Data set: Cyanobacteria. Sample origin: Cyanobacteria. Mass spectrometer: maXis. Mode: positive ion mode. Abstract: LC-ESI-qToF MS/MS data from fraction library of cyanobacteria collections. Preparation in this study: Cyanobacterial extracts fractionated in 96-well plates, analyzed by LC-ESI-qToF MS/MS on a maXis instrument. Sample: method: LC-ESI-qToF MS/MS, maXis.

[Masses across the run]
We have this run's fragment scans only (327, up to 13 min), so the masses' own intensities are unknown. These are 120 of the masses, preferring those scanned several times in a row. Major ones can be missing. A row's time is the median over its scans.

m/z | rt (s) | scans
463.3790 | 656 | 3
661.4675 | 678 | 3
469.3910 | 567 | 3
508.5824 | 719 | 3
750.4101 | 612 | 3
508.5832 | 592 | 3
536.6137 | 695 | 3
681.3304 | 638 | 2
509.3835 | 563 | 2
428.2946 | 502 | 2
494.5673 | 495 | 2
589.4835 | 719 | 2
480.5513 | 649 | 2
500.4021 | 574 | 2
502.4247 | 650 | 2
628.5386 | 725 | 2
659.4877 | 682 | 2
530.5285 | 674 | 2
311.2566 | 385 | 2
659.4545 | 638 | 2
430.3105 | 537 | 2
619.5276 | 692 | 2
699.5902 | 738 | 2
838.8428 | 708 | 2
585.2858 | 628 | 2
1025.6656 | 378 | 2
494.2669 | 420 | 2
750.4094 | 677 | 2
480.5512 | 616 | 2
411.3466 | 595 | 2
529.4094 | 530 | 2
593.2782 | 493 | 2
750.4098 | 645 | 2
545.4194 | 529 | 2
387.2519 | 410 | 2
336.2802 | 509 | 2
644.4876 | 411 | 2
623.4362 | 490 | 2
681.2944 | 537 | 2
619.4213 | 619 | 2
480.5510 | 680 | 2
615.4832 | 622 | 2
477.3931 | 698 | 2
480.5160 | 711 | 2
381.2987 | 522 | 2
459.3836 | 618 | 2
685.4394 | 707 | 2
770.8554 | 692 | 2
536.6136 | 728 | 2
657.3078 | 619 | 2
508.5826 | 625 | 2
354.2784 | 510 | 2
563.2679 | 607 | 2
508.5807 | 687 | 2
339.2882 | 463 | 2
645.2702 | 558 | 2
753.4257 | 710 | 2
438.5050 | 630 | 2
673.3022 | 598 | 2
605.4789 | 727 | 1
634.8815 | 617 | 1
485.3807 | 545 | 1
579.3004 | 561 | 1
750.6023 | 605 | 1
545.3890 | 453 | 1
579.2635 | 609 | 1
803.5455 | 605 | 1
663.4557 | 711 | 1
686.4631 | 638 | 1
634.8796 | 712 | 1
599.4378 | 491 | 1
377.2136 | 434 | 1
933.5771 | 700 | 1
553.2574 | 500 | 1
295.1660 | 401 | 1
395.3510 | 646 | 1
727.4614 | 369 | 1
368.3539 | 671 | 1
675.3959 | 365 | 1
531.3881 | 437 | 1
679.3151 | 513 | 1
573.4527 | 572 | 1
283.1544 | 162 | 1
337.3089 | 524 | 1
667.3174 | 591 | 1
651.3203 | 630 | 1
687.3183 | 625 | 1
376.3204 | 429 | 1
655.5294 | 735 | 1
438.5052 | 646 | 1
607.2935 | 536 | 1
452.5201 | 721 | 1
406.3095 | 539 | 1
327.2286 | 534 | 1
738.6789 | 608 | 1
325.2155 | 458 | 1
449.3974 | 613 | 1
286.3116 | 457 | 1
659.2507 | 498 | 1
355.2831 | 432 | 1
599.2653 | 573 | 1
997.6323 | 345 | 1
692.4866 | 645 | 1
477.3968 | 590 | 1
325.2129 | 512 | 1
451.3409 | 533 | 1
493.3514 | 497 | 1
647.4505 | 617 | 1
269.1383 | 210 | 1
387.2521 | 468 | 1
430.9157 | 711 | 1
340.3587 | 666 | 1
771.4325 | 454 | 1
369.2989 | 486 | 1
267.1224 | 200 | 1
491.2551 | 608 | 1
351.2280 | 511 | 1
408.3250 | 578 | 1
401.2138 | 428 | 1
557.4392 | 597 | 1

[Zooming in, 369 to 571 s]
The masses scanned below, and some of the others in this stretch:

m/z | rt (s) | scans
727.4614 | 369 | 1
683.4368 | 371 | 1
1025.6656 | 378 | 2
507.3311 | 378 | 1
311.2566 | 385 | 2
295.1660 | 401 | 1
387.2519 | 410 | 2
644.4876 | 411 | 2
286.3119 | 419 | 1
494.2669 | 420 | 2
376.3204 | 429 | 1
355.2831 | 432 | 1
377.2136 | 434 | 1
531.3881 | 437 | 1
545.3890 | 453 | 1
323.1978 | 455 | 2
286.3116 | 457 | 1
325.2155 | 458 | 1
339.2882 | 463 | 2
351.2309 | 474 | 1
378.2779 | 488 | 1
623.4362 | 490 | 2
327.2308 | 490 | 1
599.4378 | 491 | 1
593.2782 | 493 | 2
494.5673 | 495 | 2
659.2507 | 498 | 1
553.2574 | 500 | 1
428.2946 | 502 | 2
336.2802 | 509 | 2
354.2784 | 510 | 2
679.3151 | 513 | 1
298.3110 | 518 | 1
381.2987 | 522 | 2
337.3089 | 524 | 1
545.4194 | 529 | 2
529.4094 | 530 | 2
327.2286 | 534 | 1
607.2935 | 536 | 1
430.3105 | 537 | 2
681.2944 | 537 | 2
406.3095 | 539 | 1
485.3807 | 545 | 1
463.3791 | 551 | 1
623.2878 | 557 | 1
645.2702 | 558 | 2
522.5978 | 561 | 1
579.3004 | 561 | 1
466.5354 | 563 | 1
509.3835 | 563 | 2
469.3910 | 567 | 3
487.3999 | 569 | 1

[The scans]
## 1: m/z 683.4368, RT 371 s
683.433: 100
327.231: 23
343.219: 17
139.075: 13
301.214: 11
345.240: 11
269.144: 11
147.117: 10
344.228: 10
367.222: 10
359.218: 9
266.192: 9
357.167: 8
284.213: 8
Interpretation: Ion formula probably C35H64NaO11+. Another ion of the same compound would help confirm this.
Peak formulas, by exact mass: 683.433 C35H64NaO11+ (precursor) | 147.117 C11H15+ | 139.075 C8H11O2+

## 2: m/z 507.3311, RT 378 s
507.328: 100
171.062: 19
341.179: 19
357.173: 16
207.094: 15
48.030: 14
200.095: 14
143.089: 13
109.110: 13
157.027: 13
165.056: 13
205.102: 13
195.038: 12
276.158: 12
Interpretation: Ion formula probably C29H47O7+. This scan alone may not settle the call. Some main peaks are unassigned, so the spectrum may be mixed.

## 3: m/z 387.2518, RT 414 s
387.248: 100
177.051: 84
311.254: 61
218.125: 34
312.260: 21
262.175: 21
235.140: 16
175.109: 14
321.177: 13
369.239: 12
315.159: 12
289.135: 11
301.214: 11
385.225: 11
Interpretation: Tentatively Ciprostene (calcium salt), CCCCCC(O)C=CC1C(O)CC2(C)CC(=CCCCC(=O)O)CC12 (C22H36O4, [M+Na]+).

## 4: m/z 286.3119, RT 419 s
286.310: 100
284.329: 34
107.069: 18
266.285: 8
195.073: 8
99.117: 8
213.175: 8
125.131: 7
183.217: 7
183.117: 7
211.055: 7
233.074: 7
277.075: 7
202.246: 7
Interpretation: Ion formula probably C18H40NO+. This scan alone may not settle the call.

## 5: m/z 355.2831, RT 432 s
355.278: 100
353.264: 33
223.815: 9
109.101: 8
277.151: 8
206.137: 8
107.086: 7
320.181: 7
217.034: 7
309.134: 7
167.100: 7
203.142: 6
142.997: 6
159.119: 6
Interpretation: The ion is C19H40NaO4+. Another ion of the same compound would help confirm this.

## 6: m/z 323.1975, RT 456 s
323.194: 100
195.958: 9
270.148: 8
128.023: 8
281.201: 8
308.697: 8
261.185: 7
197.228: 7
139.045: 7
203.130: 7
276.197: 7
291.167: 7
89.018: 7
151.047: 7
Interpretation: Ion formula probably C20H28NaO2+. Another ion of the same compound would help confirm this.

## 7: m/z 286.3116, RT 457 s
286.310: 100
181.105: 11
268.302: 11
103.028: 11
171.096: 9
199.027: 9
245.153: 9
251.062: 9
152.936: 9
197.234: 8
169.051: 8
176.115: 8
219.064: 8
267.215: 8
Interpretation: Ion formula probably C18H40NO+. This scan alone may not settle the call.

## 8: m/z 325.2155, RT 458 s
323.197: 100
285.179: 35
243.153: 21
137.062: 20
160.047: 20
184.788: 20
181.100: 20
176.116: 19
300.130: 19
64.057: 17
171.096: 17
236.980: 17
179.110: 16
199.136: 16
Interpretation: The ion is C20H30NaO2+. Another ion of the same compound would help confirm this.

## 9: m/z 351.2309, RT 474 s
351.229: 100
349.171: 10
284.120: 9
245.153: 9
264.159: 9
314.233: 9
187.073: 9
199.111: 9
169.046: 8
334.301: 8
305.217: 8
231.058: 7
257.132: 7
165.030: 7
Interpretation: The ion is C22H32NaO2+. Another ion of the same compound would help confirm this.

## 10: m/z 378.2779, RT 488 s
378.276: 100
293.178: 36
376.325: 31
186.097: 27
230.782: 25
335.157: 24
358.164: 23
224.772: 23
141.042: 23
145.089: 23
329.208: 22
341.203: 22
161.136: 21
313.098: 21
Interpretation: Ion formula probably C24H37NNaO+. Another ion of the same compound would help confirm this. Some main peaks are unassigned, so the spectrum may be mixed.

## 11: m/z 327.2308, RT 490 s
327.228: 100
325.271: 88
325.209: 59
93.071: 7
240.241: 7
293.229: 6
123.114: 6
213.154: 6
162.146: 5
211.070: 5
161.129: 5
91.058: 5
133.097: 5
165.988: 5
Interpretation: The ion is C20H32NaO2+. Another ion of the same compound would help confirm this. Some main peaks are unassigned, so the spectrum may be mixed.

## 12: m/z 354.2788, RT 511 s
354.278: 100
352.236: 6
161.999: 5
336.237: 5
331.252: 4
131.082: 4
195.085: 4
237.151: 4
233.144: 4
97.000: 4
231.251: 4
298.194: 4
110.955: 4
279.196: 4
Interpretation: The ion is C22H37NNaO+. Another ion of the same compound would help confirm this.

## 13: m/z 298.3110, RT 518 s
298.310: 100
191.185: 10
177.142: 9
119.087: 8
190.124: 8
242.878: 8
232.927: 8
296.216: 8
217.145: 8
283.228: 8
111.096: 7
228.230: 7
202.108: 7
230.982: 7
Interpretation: The ion is C19H40NO+. This scan alone may not settle the call.

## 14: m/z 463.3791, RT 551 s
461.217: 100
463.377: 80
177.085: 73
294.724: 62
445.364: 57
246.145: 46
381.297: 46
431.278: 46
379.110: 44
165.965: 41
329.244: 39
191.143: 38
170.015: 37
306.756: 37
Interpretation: Ion formula probably C29H51O4+. This scan alone may not settle the call. Some main peaks are unassigned, so the spectrum may be mixed.

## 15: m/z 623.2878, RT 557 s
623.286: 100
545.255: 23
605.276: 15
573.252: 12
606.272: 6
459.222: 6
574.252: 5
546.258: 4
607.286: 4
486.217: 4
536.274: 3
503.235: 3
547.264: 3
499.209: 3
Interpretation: Ion C36H39N4O6+, likely [M+H]+ of C36H38N4O6; structure open. Likely class: Tetrapyrroles and derivatives. This scan alone may not settle the call.
Peak formulas, by exact mass: 623.286 C36H39N4O6+ (precursor) | 605.276 C36H37N4O5+ (loss of H2O) | 573.252 C35H33N4O4+ | 545.255 C34H33N4O3+ (loss of C2H6O3) | 503.235 C33H31N2O3+ | 499.209 C31H31O6+ | 486.217 C32H28N3O2+

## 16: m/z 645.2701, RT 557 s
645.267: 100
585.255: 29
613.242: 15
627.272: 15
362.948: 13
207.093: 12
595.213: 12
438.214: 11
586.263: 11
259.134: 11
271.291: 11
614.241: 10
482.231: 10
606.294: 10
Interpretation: Appears at about the same time as scan 15, and the two masses fit one molecule, C36H38N4O6, as [M+H]+ there and [M+Na]+ here. That would make the ion C36H38N4NaO6+.
Peak formulas, by exact mass: 645.267 C36H38N4NaO6+ (precursor) | 613.242 C35H34N4NaO5+ (loss of CH4O) | 585.255 C36H33N4O4+ | 259.134 C16H19O3+ | 207.093 C14H11N2+

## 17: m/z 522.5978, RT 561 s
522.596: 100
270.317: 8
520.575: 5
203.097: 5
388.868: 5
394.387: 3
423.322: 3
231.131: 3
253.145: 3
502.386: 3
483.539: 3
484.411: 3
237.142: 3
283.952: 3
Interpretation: Ion formula probably C36H76N+.

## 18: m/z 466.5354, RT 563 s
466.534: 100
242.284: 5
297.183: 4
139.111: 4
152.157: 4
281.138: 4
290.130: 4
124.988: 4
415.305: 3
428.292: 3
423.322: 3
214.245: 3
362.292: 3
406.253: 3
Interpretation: Ion formula probably C32H68N+.

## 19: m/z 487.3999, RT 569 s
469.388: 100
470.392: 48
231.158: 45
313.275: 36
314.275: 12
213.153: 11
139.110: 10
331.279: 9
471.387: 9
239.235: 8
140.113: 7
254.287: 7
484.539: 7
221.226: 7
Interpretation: Ion formula probably C28H55O6+.
Peak formulas, by exact mass: 469.388 C28H53O5+ (loss of H2O) | 313.275 C19H37O3+ | 239.235 C16H31O+ | 231.158 C12H23O4+ | 221.226 C16H29+

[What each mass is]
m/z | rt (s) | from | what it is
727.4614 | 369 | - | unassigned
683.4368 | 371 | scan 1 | tentatively C35H64NaO11+
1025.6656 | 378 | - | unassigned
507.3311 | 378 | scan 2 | tentatively C29H47O7+ (the spectrum may be mixed)
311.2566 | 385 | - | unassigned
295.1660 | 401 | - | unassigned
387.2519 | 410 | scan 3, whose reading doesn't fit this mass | unassigned
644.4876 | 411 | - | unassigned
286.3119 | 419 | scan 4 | tentatively C18H40NO+
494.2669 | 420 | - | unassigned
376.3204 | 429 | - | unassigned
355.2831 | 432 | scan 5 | probably C19H40NaO4+
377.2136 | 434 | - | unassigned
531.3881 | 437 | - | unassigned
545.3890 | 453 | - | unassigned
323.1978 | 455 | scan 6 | tentatively C20H28NaO2+
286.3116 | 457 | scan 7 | tentatively C18H40NO+
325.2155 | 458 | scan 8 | probably C20H30NaO2+
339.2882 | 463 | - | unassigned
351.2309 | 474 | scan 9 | probably C22H32NaO2+
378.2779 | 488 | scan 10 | tentatively C24H37NNaO+ (the spectrum may be mixed)
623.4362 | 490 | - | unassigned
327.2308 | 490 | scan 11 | probably C20H32NaO2+ (the spectrum may be mixed)
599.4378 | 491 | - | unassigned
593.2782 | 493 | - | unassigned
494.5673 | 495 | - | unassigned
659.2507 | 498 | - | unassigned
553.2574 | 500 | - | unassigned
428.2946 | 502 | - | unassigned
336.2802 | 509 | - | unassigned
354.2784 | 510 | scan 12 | probably C22H37NNaO+
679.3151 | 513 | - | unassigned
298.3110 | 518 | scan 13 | probably C19H40NO+
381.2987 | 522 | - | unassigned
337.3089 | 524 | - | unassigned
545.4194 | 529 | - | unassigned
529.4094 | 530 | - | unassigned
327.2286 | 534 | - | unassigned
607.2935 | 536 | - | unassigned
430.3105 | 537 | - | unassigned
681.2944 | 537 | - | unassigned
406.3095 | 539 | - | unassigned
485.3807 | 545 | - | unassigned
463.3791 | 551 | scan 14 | tentatively C29H51O4+ (the spectrum may be mixed)
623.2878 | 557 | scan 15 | probably C36H38N4O6 [M+H]+
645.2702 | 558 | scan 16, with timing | probably [M+Na]+ of the molecule that gives 623.2878 (C36H38N4O6)
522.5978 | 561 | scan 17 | tentatively C36H76N+
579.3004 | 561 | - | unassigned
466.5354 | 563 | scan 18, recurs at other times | tentatively C32H68N+ (perhaps background, or a peak's tail)
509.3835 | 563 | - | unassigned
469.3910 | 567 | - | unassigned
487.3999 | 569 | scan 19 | tentatively C28H55O6+

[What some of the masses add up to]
- At 557 s, 2 masses probably come from one molecule, C36H38N4O6: 623.2878 [M+H]+ and 645.2702 [M+Na]+.